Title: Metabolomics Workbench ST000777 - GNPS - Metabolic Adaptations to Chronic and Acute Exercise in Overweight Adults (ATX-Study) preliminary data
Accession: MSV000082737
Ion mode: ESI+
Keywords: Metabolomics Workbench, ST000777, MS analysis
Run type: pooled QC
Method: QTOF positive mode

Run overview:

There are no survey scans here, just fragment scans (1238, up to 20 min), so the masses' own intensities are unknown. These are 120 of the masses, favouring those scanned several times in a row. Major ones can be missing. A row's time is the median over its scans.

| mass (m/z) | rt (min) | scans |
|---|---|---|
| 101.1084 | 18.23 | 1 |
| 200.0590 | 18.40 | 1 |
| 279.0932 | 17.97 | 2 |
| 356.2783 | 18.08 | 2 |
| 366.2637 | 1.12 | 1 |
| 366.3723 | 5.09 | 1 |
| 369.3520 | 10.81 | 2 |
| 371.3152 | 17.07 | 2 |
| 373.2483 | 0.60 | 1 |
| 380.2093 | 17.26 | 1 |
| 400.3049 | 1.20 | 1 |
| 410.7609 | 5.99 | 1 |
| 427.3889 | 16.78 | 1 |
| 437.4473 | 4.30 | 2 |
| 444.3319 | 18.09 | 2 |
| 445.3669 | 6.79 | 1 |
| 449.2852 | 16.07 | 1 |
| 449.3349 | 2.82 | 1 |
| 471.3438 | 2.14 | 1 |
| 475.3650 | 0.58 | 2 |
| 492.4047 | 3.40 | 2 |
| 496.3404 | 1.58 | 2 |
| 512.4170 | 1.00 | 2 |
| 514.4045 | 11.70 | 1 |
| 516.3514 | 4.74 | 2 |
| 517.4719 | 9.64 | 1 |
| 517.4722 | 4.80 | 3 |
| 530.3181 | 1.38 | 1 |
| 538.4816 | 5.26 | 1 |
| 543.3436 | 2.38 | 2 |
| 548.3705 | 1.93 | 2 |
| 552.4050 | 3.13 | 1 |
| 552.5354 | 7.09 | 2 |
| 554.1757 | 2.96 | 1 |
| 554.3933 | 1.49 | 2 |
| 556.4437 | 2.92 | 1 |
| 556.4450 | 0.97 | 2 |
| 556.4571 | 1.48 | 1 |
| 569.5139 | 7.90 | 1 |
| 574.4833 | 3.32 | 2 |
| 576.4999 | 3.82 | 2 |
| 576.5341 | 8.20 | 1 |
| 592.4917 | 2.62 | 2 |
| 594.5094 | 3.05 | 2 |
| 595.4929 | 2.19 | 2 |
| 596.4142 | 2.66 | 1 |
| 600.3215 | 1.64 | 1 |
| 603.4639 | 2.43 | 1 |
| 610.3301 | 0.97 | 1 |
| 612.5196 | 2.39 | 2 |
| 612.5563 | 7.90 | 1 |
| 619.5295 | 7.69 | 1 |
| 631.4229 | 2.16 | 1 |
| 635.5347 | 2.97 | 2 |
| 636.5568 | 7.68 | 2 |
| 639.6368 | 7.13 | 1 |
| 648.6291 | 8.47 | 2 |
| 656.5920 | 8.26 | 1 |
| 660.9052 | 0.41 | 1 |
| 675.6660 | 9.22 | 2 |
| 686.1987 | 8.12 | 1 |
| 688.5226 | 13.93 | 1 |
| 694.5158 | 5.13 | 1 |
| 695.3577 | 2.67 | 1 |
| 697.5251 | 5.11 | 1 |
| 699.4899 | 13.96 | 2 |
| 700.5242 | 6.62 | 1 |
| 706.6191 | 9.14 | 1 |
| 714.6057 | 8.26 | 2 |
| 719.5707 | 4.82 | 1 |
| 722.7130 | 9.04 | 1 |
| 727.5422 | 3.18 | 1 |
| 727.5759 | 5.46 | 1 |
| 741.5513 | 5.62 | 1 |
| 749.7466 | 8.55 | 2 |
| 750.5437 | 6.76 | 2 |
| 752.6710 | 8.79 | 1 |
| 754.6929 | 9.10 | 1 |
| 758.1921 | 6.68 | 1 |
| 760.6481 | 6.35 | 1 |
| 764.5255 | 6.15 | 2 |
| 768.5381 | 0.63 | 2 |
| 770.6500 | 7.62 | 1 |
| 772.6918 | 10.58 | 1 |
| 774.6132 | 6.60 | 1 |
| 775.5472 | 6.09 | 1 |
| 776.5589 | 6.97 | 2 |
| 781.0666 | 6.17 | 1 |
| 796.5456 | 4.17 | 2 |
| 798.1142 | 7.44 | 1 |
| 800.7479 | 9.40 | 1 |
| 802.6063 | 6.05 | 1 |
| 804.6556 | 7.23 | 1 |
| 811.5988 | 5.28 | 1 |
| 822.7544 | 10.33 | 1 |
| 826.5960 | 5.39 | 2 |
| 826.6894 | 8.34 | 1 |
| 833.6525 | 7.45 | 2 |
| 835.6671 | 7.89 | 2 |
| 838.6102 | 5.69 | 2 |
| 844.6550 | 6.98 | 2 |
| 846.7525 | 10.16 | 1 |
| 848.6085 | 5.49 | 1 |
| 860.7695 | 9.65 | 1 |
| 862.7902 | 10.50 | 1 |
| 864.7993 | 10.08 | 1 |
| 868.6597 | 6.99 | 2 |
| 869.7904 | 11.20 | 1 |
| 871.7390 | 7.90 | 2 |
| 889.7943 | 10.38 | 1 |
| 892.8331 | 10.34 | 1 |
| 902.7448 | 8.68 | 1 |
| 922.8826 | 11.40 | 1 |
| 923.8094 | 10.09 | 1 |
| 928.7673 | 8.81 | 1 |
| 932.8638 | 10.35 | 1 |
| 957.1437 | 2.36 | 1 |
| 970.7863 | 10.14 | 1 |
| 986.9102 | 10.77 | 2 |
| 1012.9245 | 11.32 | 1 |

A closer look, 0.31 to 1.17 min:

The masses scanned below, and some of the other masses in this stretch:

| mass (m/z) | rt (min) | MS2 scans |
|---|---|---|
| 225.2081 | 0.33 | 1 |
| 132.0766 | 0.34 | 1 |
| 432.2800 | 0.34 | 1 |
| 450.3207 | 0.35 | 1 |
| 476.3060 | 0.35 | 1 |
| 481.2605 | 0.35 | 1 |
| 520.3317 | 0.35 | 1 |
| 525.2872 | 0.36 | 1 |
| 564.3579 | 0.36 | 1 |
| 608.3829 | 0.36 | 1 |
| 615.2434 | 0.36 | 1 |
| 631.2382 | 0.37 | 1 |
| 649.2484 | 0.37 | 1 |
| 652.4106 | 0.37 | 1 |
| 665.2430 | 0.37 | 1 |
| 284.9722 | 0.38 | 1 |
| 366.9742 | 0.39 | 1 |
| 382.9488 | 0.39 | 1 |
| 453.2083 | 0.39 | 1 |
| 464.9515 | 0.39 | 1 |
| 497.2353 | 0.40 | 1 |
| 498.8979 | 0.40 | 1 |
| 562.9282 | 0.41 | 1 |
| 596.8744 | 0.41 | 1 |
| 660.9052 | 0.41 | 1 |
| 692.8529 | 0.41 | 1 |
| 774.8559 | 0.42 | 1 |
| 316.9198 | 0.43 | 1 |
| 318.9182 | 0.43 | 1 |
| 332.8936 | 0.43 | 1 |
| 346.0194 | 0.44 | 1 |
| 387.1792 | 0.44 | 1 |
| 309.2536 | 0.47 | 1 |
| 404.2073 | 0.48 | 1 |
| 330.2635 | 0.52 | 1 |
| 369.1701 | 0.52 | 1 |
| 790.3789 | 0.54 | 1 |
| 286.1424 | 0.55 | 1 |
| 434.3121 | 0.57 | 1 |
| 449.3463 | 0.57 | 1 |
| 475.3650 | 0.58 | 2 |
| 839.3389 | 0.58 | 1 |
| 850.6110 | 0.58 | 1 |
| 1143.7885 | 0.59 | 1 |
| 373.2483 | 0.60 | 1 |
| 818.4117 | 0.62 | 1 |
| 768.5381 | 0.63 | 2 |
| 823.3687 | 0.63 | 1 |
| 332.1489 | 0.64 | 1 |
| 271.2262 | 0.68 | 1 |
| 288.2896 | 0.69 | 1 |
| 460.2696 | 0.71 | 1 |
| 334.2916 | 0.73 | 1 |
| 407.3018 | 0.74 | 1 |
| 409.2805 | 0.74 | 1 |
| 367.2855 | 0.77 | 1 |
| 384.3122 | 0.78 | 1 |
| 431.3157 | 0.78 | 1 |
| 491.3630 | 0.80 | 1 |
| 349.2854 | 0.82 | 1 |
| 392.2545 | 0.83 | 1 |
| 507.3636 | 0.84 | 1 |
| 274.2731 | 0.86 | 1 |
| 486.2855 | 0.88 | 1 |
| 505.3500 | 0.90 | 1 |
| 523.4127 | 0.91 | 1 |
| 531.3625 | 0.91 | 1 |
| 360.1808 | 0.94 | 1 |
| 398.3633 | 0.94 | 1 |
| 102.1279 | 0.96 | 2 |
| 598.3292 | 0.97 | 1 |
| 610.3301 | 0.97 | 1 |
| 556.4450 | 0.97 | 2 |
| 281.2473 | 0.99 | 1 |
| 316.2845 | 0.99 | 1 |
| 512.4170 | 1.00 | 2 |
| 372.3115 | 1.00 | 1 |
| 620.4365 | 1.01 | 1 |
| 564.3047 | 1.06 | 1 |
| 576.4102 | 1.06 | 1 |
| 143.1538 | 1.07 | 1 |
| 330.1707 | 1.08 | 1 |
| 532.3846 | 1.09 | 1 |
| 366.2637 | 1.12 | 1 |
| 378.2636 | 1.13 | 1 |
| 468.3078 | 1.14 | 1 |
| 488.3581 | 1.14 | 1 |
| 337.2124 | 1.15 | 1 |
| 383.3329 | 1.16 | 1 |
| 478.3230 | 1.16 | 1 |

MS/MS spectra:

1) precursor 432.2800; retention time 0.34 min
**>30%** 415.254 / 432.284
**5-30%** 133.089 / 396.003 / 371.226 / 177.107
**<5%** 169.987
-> Best ion formula, uncertain: C18H42NO10+. This spectrum alone may not be enough to confirm it. Confidence 0.76.
Possible structures for C18H38O10 [M+NH4]+ (probability):
  Nonaethylene glycol, OCCOCCOCCOCCOCCOCCOCCOCCOCCO (54%)
  not listed (46%)
Annotated peaks:
  432.284: C18H42NO10+ precursor
  415.254: C18H39O10+ (loss of NH3)

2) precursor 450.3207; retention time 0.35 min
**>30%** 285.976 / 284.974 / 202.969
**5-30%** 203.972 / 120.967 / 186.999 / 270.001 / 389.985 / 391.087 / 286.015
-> Best ion formula, uncertain: C26H44NO5+. This spectrum alone may not be enough to confirm it. Much of the strong signal is not assigned to this ion.

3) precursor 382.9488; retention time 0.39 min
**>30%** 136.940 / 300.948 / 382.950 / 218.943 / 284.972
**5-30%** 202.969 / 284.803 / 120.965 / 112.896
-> Likely inorganic or metal-containing ion. Confidence 0.80.

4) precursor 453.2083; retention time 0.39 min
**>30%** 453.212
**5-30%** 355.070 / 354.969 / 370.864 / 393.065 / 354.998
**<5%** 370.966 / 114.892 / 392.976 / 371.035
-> Best ion formula, uncertain: C24H31F2O6+.

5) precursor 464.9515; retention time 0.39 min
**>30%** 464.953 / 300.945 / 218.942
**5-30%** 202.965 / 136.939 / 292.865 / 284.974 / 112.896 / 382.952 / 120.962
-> Likely inorganic or metal-containing ion. Confidence 0.80.

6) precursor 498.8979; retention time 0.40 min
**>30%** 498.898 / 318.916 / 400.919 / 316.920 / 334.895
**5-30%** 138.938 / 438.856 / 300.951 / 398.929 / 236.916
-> Likely salt cluster ion. This scan alone may not settle the call. Confidence 0.70.

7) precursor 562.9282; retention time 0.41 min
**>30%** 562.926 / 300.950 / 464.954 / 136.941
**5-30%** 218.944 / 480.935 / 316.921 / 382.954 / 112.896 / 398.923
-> Likely inorganic or metal-containing ion. Confidence 0.80.

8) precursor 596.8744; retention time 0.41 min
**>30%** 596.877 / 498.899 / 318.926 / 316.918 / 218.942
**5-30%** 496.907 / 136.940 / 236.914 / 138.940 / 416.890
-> Likely inorganic or metal-containing ion. Confidence 0.80.

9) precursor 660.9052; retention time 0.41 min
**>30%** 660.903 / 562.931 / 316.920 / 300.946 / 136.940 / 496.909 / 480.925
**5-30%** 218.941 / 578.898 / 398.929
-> Likely inorganic or metal-containing ion. Confidence 0.80.

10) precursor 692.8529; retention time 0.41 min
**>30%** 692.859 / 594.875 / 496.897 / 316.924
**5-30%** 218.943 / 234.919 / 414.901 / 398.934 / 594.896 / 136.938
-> Likely inorganic or metal-containing ion. Confidence 0.80.

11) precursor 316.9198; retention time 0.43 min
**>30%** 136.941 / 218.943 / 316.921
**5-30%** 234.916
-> Reads as salt cluster ion (C4H9O8PNaK2+). Confidence 0.97.

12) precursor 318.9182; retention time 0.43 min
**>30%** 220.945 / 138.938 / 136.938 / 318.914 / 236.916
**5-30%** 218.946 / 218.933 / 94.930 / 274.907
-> Likely inorganic or metal-containing ion. Confidence 0.80.

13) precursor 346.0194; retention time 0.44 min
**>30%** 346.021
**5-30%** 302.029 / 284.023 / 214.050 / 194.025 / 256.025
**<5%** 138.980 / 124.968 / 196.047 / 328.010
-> Likely metal adduct ion. Confidence 0.65.

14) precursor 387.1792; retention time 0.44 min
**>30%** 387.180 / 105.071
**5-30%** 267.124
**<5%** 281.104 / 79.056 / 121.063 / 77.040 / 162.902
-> Tentatively Cc1ccc(C2OC3COC(c4ccc(C)cc4)OC3C(C(O)CO)O2)cc1 (C22H26O6, [M+H]+). This scan alone may not settle the call. Confidence 0.53.
Possible structures for C22H26O6 [M+H]+ (probability):
  Cc1ccc(C2OC3COC(c4ccc(C)cc4)OC3C(C(O)CO)O2)cc1 (53%)
  Cc1ccc(COC2OC3COC(c4ccc(C)cc4)OC3C(O)C2O)cc1 (4%)
  not listed (43%)
Annotated peaks:
  387.180: C22H27O6+ precursor
  281.104: C14H17O6+
  267.124: C14H19O5+
  105.071: C8H9+
  77.040: C6H5+

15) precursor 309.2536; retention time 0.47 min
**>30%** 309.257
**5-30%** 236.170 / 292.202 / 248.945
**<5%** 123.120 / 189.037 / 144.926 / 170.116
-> Best ion formula, uncertain: C18H33N2O2+. This scan alone may not settle the call.

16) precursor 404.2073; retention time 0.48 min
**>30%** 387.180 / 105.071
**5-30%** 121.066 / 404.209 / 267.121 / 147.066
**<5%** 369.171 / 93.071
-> Appears at about the same time as scan 14, and the two masses fit one molecule, C22H26O6, as [M+H]+ there and [M+NH4]+ here. So this ion is probably C22H30NO6+.
Possible structures for C22H26O6 [M+NH4]+ (probability):
  Cc1ccc(C2OC3COC(c4ccc(C)cc4)OC3C(C(O)CO)O2)cc1 (47%)
  Cc1cccc(C2OC3COC(c4cccc(C)c4)OC3C(C(O)CO)O2)c1 (6%)
  Cc1ccccc1C1OC2COC(c3ccccc3C)OC2C(C(O)CO)O1 (5%)
  Cc1ccc(C2OCC(C3OC(c4ccc(C)cc4)OC3C(O)CO)O2)cc1 (4%)
  not listed (38%)
Annotated peaks:
  404.209: C22H30NO6+ precursor
  387.180: C22H27O6+ (loss of NH3)
  369.171: C22H25O5+ (loss of H2O + NH3)
  147.066: C6H11O4+
  121.066: C8H9O+
  105.071: C8H9+
  93.071: C7H9+

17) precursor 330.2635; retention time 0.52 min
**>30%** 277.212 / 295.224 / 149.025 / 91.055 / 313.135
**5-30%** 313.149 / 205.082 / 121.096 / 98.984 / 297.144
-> Best ion formula, uncertain: C18H36NO4+. This spectrum alone may not be enough to confirm it.

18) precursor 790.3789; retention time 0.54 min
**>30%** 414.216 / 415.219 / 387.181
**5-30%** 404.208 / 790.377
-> Best ion formula, uncertain: C44H56NO12+. Another ion of the same compound would help confirm this. Confidence 0.68.
Annotated peaks:
  790.377: C44H56NO12+ precursor
  415.219: C17H35O11+
  414.216: C20H32NO8+
  404.208: C22H30NO6+
  387.181: C22H27O6+

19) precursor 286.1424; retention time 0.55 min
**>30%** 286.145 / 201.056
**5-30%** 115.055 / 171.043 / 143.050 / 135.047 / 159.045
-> [M+H]+, C17H19NO3, O=C(C=CC=Cc1ccc2c(c1)OCO2)N1CCCCC1, Piperine [level 2] A positional isomer or stereoisomer could give the same spectrum. (Alkaloids and derivatives).
Annotated peaks:
  286.145: C17H20NO3+ precursor
  201.056: C12H9O3+ (loss of C5H11N)
  159.045: C10H7O2+
  143.050: C10H7O+
  115.055: C9H7+

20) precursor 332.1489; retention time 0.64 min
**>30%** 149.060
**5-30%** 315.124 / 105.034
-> Likely Diethylene glycol dibenzoate, O=C(OCCOCCOC(=O)c1ccccc1)c1ccccc1 (C18H18O5, [M+NH4]+). Confidence 0.87. Likely class: Benzene and substituted derivatives.
Possible structures for C18H18O5 [M+NH4]+ (probability):
  Diethylene glycol dibenzoate, O=C(OCCOCCOC(=O)c1ccccc1)c1ccccc1 (87%)
  not listed (13%)
Annotated peaks:
  315.124: C18H19O5+ (loss of NH3)
  149.060: C9H9O2+
  105.034: C7H5O+ benzoyl

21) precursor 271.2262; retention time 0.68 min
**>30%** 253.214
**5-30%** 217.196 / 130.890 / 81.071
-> Best ion formula, uncertain: C16H31O3+.

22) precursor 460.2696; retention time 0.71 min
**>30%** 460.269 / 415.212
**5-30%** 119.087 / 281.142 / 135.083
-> Best ion formula, uncertain: C26H38NO6+. Confidence 0.59.
Annotated peaks:
  460.269: C26H38NO6+ precursor
  415.212: C24H31O6+ (loss of C2H7N)
  281.142: C18H19NO2+•
  119.087: C9H11+

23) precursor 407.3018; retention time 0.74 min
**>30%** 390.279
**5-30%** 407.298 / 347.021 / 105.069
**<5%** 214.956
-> Likely formula C22H35N3O3 ([M+NH4]+, ion C22H39N4O3+). This scan alone may not settle the call. Confidence 0.72.
Annotated peaks:
  390.279: C22H36N3O3+ (loss of NH3)

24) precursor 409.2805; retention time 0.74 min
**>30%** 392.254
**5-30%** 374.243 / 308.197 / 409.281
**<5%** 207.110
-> Best ion formula, uncertain: C21H37N4O4+. Confidence 0.89.
Annotated peaks:
  409.281: C21H37N4O4+ precursor
  392.254: C21H34N3O4+ (loss of NH3)
  374.243: C21H32N3O3+ (loss of H2O + NH3)
  308.197: C16H26N3O3+
  207.110: C6H15N4O4+

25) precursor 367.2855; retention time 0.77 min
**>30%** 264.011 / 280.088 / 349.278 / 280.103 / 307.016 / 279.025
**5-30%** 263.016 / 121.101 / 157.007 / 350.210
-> Best ion formula, uncertain: C22H39O4+. Another ion of the same compound would help confirm this.

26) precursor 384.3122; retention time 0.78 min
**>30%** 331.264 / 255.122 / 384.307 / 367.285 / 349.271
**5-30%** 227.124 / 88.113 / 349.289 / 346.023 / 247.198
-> Best ion formula, uncertain: C22H42NO4+.

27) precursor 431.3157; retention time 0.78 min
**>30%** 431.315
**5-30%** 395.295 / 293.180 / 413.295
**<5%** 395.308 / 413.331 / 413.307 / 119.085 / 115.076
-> Best ion formula, uncertain: C27H43O4+.

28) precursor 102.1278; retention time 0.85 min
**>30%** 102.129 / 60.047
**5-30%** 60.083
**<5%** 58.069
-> Best ion formula, uncertain: C6H16N+.

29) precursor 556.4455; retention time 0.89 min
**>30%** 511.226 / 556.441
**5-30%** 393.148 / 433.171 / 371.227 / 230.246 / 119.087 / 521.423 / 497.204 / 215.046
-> Best ion formula, uncertain: C28H62NO9+. Much of the strong signal is not assigned to this ion.

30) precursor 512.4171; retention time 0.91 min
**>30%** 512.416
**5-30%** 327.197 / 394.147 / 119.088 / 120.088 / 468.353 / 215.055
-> Best ion formula, uncertain: C26H58NO8+. This scan alone may not settle the call.

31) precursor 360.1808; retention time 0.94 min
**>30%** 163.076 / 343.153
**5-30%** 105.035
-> Tentatively Di(propylene glycol) dibenzoate, CC(COCC(C)OC(=O)c1ccccc1)OC(=O)c1ccccc1 or a related isomer (C20H22O5, [M+NH4]+). Confidence 0.58.
Possible structures for C20H22O5 [M+NH4]+ (probability):
  Di(propylene glycol) dibenzoate, CC(COCC(C)OC(=O)c1ccccc1)OC(=O)c1ccccc1 (40%)
  3-(3-benzoyloxypropoxy)propyl benzoate, O=C(OCCCOCCCOC(=O)c1ccccc1)c1ccccc1 (8%)
  2-(2-benzoyloxypropoxy)propyl benzoate, CC(COC(=O)c1ccccc1)OCC(C)OC(=O)c1ccccc1 (4%)
  2-(1-benzoyloxypropan-2-yloxy)propyl benzoate, CC(COC(=O)c1ccccc1)OC(C)COC(=O)c1ccccc1 (3%)
  not listed (45%)
Annotated peaks:
  343.153: C20H23O5+ (loss of NH3)
  163.076: C10H11O2+
  105.035: C7H5O+

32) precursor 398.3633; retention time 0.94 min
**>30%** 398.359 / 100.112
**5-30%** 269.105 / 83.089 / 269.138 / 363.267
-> Ion formula C24H48NO3+; adduct and structure open.

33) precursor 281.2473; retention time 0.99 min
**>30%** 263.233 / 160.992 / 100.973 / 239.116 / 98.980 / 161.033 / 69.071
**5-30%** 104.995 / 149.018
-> Best ion formula, uncertain: C18H33O2+.

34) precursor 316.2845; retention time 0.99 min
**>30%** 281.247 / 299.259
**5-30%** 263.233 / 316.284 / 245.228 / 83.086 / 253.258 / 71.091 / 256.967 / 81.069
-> Likely formula C18H34O3 ([M+NH4]+, ion C18H38NO3+). Confidence 0.96. Likely class: Fatty Acyls.
Possible structures for C18H34O3 [M+NH4]+ (probability):
  10-Oxooctadecanoic acid, CCCCCCCCC(=O)CCCCCCCCC(=O)O (19%)
  FA 18:1+1O, CCCCCCCCC1OC1CCCCCCCC(=O)O (13%)
  9-Oxooctadecanoic acid, CCCCCCCCCC(=O)CCCCCCCC(=O)O (10%)
  8-oxo-octadecanoic acid, CCCCCCCCCCC(=O)CCCCCCC(=O)O (3%)
  12-Oxooctadecanoic acid, CCCCCCC(=O)CCCCCCCCCCC(=O)O (3%)
  not listed (52%)
Annotated peaks:
  316.284: C18H38NO3+ precursor
  299.259: C18H35O3+ (loss of NH3)
  281.247: C18H33O2+ (loss of H2O + NH3)
  245.228: C18H29+
  83.086: C6H11+

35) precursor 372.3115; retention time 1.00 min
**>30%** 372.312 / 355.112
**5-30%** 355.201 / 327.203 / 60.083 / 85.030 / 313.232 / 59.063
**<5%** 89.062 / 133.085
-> Best ion formula, uncertain: C21H42NO4+. This spectrum alone may not be enough to confirm it.

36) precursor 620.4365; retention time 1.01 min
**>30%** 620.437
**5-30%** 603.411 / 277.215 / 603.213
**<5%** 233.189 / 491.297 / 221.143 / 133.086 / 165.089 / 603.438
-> Tentatively Igepal CA, CC(C)(C)CC(C)(C)c1ccc(OCCOCCOCCOCCOCCOCCOCCOCCOCCO)cc1 (C32H58O10, [M+NH4]+). Confidence 0.63. Likely class: Benzene and substituted derivatives. This scan alone may not settle the call.
Possible structures for C32H58O10 [M+NH4]+ (probability):
  Igepal CA, CC(C)(C)CC(C)(C)c1ccc(OCCOCCOCCOCCOCCOCCOCCOCCOCCO)cc1 (63%)
  CCCCCCCCc1ccc(OCCOCCOCCOCCOCCOCCOCCOCCOCCO)cc1 (6%)
  not listed (31%)
Annotated peaks:
  620.437: C32H62NO10+ precursor
  603.411: C32H59O10+ (loss of NH3)
  221.143: C13H19NO2+•
  133.086: C6H13O3+

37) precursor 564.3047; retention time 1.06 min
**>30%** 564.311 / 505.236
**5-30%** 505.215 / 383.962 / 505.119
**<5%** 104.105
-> Tentatively the lipid LPC 20:5 (C28H48NO7P, [M+Na]+). Confidence 0.58.
Annotated peaks:
  564.311: C28H48NNaO7P+ precursor
  505.236: C25H39NaO7P+ (loss of C3H9N)

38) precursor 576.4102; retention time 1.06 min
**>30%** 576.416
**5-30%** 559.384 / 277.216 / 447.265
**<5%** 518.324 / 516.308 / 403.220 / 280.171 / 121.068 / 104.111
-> Tentatively Anapoe-X-114, CC(C)(C)CC(C)(C)c1ccc(OCCOCCOCCOCCOCCOCCOCCOCCO)cc1 (C30H54O9, [M+NH4]+). Confidence 0.59. Likely class: Benzene and substituted derivatives.
Possible structures for C30H54O9 [M+NH4]+ (probability):
  Anapoe-X-114, CC(C)(C)CC(C)(C)c1ccc(OCCOCCOCCOCCOCCOCCOCCOCCO)cc1 (59%)
  CCCCCCCCc1ccc(OCCOCCOCCOCCOCCOCCOCCOCCO)cc1 (4%)
  not listed (37%)
Annotated peaks:
  576.416: C30H58NO9+ precursor
  559.384: C30H55O9+ (loss of NH3)
  403.220: C19H33NO8+•
  280.171: C19H22NO+
  277.216: C18H29O2+

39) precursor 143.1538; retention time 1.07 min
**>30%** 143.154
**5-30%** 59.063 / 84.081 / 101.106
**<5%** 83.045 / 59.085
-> Likely formula C8H18N2 ([M+H]+, ion C8H19N2+).

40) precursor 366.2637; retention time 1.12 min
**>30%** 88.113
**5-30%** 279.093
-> Best ion formula, uncertain: C21H36NO4+. Confidence 0.85.
Possible structures for C21H35NO4 [M+H]+ (probability):
  CCCCCCCCCCCCNC(Cc1ccc(O)c(O)c1)C(=O)O (7%)
  not listed (93%)
Annotated peaks:
  88.113: C5H14N+

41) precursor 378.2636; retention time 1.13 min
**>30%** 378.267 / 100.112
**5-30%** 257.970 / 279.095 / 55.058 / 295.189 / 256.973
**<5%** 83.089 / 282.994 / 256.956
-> Best ion formula, uncertain: C22H36NO4+. This scan alone may not settle the call.

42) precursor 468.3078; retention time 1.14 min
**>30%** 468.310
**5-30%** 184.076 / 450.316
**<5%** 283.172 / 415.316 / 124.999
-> Best ion formula, uncertain: C22H47NO7P+.

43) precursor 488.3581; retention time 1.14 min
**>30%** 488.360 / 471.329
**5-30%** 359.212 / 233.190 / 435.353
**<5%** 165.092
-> Ion formula C26H50NO7+; adduct and structure open. This scan alone may not settle the call.

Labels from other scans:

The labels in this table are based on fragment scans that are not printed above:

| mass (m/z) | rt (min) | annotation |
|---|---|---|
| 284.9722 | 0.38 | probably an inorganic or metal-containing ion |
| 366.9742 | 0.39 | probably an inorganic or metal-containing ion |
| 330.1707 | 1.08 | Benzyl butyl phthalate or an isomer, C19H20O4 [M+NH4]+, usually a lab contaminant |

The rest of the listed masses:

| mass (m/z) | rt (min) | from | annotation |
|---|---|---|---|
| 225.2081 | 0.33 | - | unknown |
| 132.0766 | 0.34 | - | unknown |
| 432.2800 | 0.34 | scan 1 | tentatively C18H42NO10+, in a PEG-type series, so probably a contaminant |
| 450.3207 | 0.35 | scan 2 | tentatively C26H44NO5+ (the spectrum may be mixed) |
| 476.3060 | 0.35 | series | probably a PEG-type polymer or detergent, in a series with steps of C2H4O |
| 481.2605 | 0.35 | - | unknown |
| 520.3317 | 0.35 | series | probably a PEG-type polymer or detergent, in a series with steps of C2H4O |
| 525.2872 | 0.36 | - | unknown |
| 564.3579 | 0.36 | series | probably a PEG-type polymer or detergent, in a series with steps of C2H4O |
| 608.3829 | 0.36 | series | probably a PEG-type polymer or detergent, in a series with steps of C2H4O |
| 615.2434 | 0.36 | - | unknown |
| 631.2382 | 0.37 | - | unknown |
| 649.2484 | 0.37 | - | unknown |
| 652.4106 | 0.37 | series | probably a PEG-type polymer or detergent, in a series with steps of C2H4O |
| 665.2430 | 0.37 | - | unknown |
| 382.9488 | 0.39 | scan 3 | probably an inorganic or metal-containing ion |
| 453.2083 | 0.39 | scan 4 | tentatively C24H31F2O6+ |
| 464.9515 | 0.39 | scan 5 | probably an inorganic or metal-containing ion |
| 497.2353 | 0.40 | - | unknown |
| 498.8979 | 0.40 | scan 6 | probably a salt cluster ion |
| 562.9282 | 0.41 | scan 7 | probably an inorganic or metal-containing ion |
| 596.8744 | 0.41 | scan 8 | probably an inorganic or metal-containing ion |
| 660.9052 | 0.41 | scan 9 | probably an inorganic or metal-containing ion |
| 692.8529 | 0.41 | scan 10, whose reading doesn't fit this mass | unknown |
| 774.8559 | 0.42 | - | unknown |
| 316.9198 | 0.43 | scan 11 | probably a salt cluster ion |
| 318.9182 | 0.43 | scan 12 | probably an inorganic or metal-containing ion |
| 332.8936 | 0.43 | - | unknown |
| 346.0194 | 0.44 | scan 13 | probably a metal adduct ion |
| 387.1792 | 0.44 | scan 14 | tentatively Cc1ccc(C2OC3COC(c4ccc(C)cc4)OC3C(C(O)CO)O2)cc1, C22H26O6 [M+H]+ |
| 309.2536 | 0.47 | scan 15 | tentatively C18H33N2O2+ |
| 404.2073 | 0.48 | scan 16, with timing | probably [M+NH4]+ of the molecule that gives 387.1792 (C22H26O6) |
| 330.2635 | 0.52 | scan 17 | tentatively C18H36NO4+ |
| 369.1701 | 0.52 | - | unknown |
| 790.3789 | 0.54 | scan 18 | tentatively C44H56NO12+ |
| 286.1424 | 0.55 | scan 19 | putatively Piperine, C17H19NO3 [M+H]+ |
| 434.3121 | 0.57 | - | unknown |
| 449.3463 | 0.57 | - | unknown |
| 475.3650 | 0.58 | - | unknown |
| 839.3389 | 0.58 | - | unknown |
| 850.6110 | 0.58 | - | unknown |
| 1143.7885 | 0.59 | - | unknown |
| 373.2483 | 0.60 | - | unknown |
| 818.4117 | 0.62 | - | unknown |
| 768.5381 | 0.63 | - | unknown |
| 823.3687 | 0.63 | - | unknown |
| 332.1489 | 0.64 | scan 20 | likely Diethylene glycol dibenzoate, C18H18O5 [M+NH4]+, usually a lab contaminant |
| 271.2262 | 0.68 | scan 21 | tentatively C16H31O3+ |
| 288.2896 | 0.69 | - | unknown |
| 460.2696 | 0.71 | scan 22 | tentatively C26H38NO6+ |
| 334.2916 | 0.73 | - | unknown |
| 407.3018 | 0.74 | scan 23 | probably C22H35N3O3 [M+NH4]+ |
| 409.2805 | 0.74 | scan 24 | tentatively C21H37N4O4+ |
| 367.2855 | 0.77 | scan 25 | tentatively C22H39O4+ |
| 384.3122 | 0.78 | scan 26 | tentatively C22H42NO4+ |
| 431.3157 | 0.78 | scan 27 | tentatively C27H43O4+ |
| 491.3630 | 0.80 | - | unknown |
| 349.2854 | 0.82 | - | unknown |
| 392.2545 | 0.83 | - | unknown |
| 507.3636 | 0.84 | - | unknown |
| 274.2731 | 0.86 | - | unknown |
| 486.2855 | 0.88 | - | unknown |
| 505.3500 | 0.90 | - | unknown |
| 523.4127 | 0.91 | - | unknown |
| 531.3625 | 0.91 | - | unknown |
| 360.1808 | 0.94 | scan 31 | tentatively Di(propylene glycol) dibenzoate or an isomer, C20H22O5 [M+NH4]+, usually a lab contaminant |
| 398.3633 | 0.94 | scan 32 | probably C24H48NO3+ |
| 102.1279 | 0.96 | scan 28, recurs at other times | tentatively C6H16N+ (perhaps background, or a peak's tail) |
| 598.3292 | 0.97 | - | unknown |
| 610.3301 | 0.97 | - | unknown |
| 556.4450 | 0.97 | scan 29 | tentatively C28H62NO9+ (the spectrum may be mixed) |
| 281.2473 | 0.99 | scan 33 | tentatively C18H33O2+ |
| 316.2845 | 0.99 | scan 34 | probably C18H34O3 [M+NH4]+ |
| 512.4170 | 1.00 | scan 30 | tentatively C26H58NO8+ |
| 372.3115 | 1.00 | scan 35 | tentatively C21H42NO4+ |
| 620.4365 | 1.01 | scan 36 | tentatively Igepal CA, C32H58O10 [M+NH4]+, usually a lab contaminant |
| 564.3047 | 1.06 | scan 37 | tentatively LPC 20:5, C28H48NO7P [M+Na]+ |
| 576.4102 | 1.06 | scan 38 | tentatively Anapoe-X-114, C30H54O9 [M+NH4]+, usually a lab contaminant |
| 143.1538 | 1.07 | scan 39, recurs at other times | probably C8H18N2 [M+H]+ (perhaps background, or a peak's tail) |
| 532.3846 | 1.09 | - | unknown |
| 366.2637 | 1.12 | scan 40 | tentatively C21H36NO4+ |
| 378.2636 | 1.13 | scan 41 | tentatively C22H36NO4+ |
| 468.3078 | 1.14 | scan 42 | tentatively C22H47NO7P+ |
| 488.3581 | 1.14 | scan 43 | probably C26H50NO7+ |
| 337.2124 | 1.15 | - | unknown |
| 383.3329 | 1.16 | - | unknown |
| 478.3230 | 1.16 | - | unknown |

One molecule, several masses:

- At 0.44 min, 2 masses probably come from one molecule, tentatively Cc1ccc(C2OC3COC(c4ccc(C)cc4)OC3C(C(O)CO)O2)cc1 (C22H26O6): 387.1792 [M+H]+ and 404.2073 [M+NH4]+.